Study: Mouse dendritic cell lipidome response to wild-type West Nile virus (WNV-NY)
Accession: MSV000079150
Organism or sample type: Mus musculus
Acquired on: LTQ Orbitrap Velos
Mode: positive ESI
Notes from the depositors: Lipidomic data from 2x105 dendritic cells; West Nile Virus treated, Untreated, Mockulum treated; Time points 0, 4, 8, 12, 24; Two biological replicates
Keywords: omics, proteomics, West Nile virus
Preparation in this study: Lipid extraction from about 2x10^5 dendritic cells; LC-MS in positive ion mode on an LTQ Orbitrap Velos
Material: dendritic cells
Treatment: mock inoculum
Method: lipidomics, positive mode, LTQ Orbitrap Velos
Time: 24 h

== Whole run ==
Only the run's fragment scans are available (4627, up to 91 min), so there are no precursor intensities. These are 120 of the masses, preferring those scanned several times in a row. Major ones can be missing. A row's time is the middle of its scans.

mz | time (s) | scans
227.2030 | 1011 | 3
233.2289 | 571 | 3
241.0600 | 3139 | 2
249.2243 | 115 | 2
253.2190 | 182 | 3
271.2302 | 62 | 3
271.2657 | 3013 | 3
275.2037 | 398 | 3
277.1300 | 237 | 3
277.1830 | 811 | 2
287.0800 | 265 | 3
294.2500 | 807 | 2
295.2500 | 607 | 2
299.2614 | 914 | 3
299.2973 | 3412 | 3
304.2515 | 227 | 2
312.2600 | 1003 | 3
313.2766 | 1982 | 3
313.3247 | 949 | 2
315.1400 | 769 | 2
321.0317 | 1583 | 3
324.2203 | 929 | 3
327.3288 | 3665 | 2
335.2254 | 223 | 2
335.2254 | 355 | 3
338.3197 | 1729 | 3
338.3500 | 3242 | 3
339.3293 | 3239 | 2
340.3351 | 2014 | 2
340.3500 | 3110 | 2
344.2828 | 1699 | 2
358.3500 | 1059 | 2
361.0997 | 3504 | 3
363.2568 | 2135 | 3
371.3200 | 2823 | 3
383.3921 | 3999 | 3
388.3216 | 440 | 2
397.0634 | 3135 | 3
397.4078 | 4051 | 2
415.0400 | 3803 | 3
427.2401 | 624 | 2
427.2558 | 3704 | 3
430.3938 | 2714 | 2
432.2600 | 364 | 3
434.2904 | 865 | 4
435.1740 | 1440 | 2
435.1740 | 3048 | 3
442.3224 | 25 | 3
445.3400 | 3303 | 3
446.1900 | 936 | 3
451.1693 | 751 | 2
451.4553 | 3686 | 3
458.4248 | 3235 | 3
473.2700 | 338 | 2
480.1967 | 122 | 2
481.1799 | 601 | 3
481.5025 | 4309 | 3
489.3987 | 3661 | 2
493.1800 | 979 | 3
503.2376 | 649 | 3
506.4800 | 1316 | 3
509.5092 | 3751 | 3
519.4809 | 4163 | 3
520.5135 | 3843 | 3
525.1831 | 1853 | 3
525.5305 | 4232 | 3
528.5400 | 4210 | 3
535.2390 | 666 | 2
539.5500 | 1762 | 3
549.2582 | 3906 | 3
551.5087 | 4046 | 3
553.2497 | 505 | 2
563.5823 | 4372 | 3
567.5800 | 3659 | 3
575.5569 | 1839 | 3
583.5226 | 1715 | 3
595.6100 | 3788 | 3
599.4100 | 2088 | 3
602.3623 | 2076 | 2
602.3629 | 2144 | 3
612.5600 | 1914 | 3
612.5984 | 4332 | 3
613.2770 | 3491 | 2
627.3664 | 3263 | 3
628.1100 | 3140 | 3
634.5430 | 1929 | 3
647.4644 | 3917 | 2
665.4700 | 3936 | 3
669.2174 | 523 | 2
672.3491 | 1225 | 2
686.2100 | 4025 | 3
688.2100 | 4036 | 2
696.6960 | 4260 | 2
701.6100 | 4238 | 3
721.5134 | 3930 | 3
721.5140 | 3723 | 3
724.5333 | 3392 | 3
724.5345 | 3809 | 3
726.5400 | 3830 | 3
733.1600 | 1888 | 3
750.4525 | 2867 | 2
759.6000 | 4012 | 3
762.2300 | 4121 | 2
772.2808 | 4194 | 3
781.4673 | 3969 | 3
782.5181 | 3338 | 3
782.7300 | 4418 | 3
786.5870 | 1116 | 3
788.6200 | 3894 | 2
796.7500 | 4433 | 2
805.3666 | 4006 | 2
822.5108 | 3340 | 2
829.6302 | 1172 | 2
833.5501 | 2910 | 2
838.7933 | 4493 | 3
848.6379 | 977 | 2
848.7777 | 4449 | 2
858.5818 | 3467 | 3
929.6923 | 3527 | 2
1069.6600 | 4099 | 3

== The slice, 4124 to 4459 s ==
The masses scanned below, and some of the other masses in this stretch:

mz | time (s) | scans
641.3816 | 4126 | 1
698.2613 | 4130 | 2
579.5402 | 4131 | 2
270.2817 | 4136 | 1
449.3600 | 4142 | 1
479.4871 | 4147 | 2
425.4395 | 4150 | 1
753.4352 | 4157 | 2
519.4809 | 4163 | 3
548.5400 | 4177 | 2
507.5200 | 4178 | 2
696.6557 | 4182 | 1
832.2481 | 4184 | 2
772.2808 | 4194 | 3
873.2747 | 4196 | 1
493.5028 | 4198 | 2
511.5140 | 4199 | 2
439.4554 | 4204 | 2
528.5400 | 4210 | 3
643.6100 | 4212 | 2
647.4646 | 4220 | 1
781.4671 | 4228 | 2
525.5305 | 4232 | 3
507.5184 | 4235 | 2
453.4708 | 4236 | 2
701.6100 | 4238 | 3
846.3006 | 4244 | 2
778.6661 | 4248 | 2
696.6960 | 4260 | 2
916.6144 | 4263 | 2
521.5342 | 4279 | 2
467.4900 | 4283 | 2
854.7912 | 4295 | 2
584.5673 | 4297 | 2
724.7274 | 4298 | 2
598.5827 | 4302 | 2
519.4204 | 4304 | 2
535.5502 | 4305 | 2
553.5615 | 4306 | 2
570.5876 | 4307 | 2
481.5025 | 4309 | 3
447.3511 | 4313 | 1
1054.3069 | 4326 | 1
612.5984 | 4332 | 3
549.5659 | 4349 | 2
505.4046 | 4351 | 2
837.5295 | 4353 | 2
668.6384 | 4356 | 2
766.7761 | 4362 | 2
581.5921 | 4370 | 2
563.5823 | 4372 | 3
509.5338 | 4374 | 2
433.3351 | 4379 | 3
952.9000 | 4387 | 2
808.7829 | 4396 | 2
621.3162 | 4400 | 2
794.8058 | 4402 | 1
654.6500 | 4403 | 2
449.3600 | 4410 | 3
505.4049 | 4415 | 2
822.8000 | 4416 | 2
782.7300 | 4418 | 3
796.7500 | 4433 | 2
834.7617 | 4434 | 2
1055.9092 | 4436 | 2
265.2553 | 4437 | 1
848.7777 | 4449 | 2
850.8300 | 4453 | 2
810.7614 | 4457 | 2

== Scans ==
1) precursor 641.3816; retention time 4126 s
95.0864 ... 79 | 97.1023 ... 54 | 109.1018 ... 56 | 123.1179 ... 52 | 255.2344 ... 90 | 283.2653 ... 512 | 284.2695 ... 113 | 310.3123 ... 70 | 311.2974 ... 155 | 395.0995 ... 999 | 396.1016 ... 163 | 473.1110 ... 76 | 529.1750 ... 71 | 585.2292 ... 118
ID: By mass alone: 123.1179 C9H15+, 109.1018 C8H13+, 97.1023 C7H13+, 95.0864 C7H11+.

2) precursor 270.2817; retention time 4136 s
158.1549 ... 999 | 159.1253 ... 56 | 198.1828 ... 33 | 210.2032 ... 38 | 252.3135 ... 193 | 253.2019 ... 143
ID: C17H36NO+; most likely C17H35NO as [M+H]+. No structure assigned.
Assigned peaks:
m/z 158.1549 C9H20NO+

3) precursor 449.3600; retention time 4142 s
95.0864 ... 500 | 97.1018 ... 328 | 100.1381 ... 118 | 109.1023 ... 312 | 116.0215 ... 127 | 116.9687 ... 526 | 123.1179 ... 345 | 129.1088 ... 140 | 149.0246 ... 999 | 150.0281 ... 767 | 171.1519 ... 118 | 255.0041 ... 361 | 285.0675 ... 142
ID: By mass alone: 123.1179 C9H15+, 109.1023 C8H13+, 97.1018 C7H13+, 95.0864 C7H11+.

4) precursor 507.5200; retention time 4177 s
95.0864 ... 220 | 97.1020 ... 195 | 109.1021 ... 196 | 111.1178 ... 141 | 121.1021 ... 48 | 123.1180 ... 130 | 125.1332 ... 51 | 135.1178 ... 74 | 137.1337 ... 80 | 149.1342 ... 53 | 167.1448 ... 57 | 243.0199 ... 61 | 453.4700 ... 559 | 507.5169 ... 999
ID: Ion formula probably C34H67O2+.
Assigned peaks:
m/z 95.0864 C7H11+
m/z 97.1020 C7H13+
m/z 109.1021 C8H13+
m/z 111.1178 C8H15+
m/z 121.1021 C9H13+
m/z 123.1180 C9H15+
m/z 125.1332 C9H17+
m/z 135.1178 C10H15+
m/z 137.1337 C10H17+
m/z 149.1342 C11H17+
m/z 167.1448 C11H19O+
m/z 453.4700 C30H61O2+ (C4H6 lost)
m/z 507.5169 C34H67O2+ precursor

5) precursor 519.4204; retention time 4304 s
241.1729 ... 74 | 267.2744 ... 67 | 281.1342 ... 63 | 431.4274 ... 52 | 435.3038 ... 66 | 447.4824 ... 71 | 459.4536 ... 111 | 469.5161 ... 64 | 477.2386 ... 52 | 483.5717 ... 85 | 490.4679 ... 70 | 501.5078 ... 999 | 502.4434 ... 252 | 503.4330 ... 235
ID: Ion formula probably C31H55N2O4+. A better scan would help confirm this.

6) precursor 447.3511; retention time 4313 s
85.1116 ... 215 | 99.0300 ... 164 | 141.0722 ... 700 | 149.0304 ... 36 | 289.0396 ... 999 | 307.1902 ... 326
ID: Ion formula probably C28H47O4+. Some main peaks are unassigned, so the spectrum may be mixed.

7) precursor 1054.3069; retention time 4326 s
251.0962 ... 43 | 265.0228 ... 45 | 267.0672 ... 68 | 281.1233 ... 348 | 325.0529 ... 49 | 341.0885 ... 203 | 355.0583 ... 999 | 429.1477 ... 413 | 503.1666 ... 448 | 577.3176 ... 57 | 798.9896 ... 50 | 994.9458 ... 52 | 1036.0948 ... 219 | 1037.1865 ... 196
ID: Reads as siloxane background ion. A better scan would help confirm this.

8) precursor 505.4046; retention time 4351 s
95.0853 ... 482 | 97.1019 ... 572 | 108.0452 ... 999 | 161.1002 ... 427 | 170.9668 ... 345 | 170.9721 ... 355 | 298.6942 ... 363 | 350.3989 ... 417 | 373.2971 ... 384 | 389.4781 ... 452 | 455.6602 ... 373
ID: Ion formula probably C30H53N2O4+.

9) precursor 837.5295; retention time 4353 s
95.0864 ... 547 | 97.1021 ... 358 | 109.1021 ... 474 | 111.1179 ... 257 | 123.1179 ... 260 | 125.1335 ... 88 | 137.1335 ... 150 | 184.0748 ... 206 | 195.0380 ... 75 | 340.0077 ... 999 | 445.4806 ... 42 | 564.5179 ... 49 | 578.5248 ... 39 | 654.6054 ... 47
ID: By mass alone: 137.1335 C10H17+, 125.1335 C9H17+, 123.1179 C9H15+, 111.1179 C8H15+, 109.1021 C8H13+, 97.1021 C7H13+, 95.0864 C7H11+.

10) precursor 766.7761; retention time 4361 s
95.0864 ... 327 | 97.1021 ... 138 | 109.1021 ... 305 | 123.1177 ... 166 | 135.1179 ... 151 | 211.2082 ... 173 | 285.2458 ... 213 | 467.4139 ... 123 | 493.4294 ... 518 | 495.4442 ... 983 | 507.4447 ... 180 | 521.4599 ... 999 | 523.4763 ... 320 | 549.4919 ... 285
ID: By mass alone: 135.1179 C10H15+, 123.1177 C9H15+, 109.1021 C8H13+, 97.1021 C7H13+, 95.0864 C7H11+.

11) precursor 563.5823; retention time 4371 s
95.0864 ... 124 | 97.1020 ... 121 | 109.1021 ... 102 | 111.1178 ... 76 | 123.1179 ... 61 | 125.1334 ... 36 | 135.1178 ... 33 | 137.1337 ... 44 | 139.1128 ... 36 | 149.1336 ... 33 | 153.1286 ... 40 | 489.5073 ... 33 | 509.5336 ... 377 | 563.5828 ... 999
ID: Formula candidates: C38H75O2+, score 0.79. If right, neutral C38H74O2, [M+H]+. If C38H75O2+: fragments: 509.5336 C34H69O2+, 489.5073 C34H65O+, 153.1286 C10H17O+, 149.1336 C11H17+, 139.1128 C9H15O+, 137.1337 C10H17+, 135.1178 C10H15+, 125.1334 C9H17+, 123.1179 C9H15+, 111.1178 C8H15+, 109.1021 C8H13+, 97.1020 C7H13+, 95.0864 C7H11+.

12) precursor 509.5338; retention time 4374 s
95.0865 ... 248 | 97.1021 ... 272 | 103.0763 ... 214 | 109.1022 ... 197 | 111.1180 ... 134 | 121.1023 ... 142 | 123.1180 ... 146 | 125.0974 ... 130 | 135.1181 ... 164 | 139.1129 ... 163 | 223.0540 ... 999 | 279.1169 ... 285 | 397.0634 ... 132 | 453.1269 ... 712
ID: C34H69O2+; most likely C34H68O2 as [M+H]+. No structure assigned.

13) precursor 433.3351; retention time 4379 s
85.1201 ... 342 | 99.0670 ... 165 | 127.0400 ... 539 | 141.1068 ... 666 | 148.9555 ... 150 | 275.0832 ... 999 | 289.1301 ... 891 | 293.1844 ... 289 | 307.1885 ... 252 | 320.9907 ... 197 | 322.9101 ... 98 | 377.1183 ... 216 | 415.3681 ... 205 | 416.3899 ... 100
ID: By mass alone: 127.0400 C6H7O3+, 99.0670 C3H7N4+.

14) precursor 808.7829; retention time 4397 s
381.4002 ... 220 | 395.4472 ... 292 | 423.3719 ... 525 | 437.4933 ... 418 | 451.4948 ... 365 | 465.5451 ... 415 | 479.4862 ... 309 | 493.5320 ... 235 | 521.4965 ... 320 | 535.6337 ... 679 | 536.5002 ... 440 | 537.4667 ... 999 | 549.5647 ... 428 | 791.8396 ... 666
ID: Ion formula probably C51H102NO5+.

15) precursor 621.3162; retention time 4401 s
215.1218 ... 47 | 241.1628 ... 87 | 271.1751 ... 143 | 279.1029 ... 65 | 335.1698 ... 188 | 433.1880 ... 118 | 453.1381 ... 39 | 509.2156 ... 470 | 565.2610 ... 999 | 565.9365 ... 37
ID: Ion formula C33H51O7P2+; adduct and structure open. A better scan would help confirm this.

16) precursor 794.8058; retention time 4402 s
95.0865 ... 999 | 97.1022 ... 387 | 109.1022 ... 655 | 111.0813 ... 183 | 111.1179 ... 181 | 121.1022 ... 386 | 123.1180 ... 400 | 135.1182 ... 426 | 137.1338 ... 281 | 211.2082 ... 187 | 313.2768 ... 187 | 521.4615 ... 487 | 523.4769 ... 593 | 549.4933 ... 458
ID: By mass alone: 137.1338 C10H17+, 135.1182 C10H15+, 123.1180 C9H15+, 121.1022 C9H13+, 111.1179 C8H15+, 111.0813 C7H11O+, 109.1022 C8H13+, 97.1022 C7H13+, 95.0865 C7H11+.

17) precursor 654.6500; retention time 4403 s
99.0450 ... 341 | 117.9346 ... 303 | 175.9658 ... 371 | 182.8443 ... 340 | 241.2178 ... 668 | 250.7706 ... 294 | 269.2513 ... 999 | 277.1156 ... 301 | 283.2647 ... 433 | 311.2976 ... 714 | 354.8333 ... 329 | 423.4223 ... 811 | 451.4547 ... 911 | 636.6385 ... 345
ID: Precursor loses H2O to 636.6385. By mass alone: 99.0450 C5H7O2+.

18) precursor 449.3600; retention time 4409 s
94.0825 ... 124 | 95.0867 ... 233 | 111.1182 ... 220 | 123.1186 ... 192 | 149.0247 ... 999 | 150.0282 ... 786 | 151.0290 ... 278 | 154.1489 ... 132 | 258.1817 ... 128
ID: By mass alone: 111.1182 C8H15+, 95.0867 C7H11+.

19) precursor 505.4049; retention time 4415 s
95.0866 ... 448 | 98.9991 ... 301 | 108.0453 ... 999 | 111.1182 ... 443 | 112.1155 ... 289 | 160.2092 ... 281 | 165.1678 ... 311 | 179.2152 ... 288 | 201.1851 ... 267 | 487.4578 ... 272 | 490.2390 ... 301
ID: Ion formula probably C30H53N2O4+.

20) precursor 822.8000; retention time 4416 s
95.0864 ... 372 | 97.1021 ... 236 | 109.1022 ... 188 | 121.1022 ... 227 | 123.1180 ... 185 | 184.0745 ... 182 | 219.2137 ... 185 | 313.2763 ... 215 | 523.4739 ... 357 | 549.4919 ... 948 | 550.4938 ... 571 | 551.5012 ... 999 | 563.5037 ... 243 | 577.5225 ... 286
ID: Ion formula probably C52H104NO5+. A better scan would help confirm this.

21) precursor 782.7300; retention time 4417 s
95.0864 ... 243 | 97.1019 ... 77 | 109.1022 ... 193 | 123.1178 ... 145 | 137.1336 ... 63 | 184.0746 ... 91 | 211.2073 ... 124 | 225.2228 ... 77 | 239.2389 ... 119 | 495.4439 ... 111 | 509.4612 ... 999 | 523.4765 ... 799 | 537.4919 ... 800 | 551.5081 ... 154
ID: [M+NH4]+ of TG 45:0, C48H92O6 (rule-based lipid annotation).
Assigned peaks:
m/z 95.0864 C7H11+
m/z 97.1019 C7H13+
m/z 109.1022 C8H13+
m/z 123.1178 C9H15+
m/z 137.1336 C10H17+
m/z 211.2073 C14H27O+
m/z 225.2228 C15H29O+
m/z 239.2389 C16H31O+
m/z 495.4439 C31H59O4+
m/z 509.4612 C32H61O4+
m/z 523.4765 C33H63O4+
m/z 537.4919 C34H65O4+
m/z 551.5081 C35H67O4+

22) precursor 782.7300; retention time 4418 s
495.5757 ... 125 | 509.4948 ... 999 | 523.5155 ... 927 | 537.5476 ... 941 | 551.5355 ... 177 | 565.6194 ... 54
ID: Ion formula C48H96NO6+; adduct and structure open. A better scan would help confirm this.

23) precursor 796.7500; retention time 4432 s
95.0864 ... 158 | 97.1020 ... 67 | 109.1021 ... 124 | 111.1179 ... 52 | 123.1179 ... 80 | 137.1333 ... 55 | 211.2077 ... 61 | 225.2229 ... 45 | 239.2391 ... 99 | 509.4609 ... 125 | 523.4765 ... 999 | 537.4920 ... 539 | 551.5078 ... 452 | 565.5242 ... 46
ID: C49H98NO6+; most likely C49H94O6 as [M+NH4]+. No structure assigned.
Assigned peaks:
m/z 95.0864 C7H11+
m/z 97.1020 C7H13+
m/z 109.1021 C8H13+
m/z 111.1179 C8H15+
m/z 123.1179 C9H15+
m/z 137.1333 C10H17+
m/z 211.2077 C14H27O+
m/z 225.2229 C15H29O+
m/z 239.2391 C16H31O+
m/z 509.4609 C32H61O4+
m/z 523.4765 C33H63O4+
m/z 537.4920 C34H65O4+
m/z 551.5078 C35H67O4+
m/z 565.5242 C36H69O4+

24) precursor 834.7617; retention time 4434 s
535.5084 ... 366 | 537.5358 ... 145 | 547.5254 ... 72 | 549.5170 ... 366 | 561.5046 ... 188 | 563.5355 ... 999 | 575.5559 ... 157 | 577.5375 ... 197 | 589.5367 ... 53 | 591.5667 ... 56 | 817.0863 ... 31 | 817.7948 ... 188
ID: Ion formula C52H100NO6+; adduct and structure open. A better scan would help confirm this.

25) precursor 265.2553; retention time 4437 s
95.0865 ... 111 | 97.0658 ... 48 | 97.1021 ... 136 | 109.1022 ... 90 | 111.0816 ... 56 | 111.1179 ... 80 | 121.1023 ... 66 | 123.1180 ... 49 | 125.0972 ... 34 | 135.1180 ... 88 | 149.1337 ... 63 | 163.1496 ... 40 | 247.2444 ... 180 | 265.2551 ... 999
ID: Ion formula C18H33O+; adduct and structure open.
Assigned peaks:
m/z 95.0865 C7H11+
m/z 97.0658 C6H9O+
m/z 97.1021 C7H13+
m/z 109.1022 C8H13+
m/z 111.0816 C7H11O+
m/z 111.1179 C8H15+
m/z 121.1023 C9H13+
m/z 123.1180 C9H15+
m/z 125.0972 C8H13O+
m/z 135.1180 C10H15+
m/z 149.1337 C11H17+
m/z 163.1496 C12H19+
m/z 247.2444 C18H31+ (H2O lost)
m/z 265.2551 C18H33O+ precursor

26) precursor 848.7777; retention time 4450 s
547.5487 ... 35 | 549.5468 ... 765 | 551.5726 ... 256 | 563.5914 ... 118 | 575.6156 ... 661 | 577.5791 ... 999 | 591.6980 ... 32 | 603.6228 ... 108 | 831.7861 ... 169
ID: Ion formula C53H102NO6+; adduct and structure open. A better scan would help confirm this.

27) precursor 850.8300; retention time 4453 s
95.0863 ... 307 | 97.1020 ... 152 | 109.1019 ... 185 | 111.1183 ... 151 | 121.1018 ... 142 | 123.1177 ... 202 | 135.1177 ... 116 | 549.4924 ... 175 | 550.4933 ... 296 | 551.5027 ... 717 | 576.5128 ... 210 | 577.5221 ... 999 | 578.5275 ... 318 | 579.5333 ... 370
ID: Ion formula probably C54H108NO5+.

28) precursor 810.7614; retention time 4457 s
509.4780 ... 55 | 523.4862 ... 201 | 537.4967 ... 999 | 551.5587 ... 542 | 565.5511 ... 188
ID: Ion formula probably C50H100NO6+.

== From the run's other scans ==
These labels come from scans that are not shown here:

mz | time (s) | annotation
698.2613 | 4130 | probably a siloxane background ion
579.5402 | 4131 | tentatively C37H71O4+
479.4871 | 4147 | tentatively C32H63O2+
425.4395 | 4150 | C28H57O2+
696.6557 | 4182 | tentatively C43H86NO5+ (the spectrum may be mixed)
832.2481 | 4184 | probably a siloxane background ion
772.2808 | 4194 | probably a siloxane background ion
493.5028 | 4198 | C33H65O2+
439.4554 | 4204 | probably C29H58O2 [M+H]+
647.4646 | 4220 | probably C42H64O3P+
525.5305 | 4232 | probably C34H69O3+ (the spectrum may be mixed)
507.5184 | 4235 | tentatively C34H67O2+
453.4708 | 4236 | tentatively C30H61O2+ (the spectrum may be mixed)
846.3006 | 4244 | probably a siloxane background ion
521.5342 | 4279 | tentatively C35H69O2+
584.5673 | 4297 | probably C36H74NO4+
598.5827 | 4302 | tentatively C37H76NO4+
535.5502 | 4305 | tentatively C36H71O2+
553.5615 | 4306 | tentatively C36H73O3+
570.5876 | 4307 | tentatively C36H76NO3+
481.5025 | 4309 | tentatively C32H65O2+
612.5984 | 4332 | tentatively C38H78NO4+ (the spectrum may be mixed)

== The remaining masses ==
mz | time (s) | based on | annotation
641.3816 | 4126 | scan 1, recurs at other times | no label (perhaps background, or a peak's tail)
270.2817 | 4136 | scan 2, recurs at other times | probably C17H35NO [M+H]+ (perhaps background, or a peak's tail)
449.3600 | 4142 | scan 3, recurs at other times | no label (perhaps background, or a peak's tail)
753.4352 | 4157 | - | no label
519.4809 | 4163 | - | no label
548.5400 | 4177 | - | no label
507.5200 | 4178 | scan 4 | tentatively C34H67O2+
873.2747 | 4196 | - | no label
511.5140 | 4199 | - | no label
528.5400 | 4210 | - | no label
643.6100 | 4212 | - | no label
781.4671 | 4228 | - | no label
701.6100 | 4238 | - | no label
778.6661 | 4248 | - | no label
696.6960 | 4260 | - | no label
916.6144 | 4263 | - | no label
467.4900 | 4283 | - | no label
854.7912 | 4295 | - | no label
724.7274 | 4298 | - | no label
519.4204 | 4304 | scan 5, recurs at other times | tentatively C31H55N2O4+ (perhaps background, or a peak's tail)
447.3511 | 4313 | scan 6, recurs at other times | tentatively C28H47O4+ (the spectrum may be mixed) (perhaps background, or a peak's tail)
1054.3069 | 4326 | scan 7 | probably a siloxane background ion
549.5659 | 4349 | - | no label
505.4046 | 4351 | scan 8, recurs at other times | tentatively C30H53N2O4+ (perhaps background, or a peak's tail)
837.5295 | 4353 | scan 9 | no label
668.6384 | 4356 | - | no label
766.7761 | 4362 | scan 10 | no label
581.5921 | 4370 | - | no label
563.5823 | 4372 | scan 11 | no label
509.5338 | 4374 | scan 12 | probably C34H68O2 [M+H]+
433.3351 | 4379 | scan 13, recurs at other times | no label (perhaps background, or a peak's tail)
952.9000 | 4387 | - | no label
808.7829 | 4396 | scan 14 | tentatively C51H102NO5+
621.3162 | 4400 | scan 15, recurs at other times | probably C33H51O7P2+ (perhaps background, or a peak's tail)
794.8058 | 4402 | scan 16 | no label
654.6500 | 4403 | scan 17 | no label
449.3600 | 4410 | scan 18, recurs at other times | no label (perhaps background, or a peak's tail)
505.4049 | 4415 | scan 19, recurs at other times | tentatively C30H53N2O4+ (perhaps background, or a peak's tail)
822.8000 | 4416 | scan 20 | tentatively C52H104NO5+
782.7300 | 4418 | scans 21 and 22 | TG 45:0, C48H92O6 [M+NH4]+
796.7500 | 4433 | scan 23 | probably C49H94O6 [M+NH4]+
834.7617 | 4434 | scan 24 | probably C52H100NO6+
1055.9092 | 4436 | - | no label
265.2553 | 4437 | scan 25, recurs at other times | C18H33O+ (perhaps background, or a peak's tail)
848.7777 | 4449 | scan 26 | probably C53H102NO6+
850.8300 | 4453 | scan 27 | tentatively C54H108NO5+
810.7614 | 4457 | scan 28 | tentatively C50H100NO6+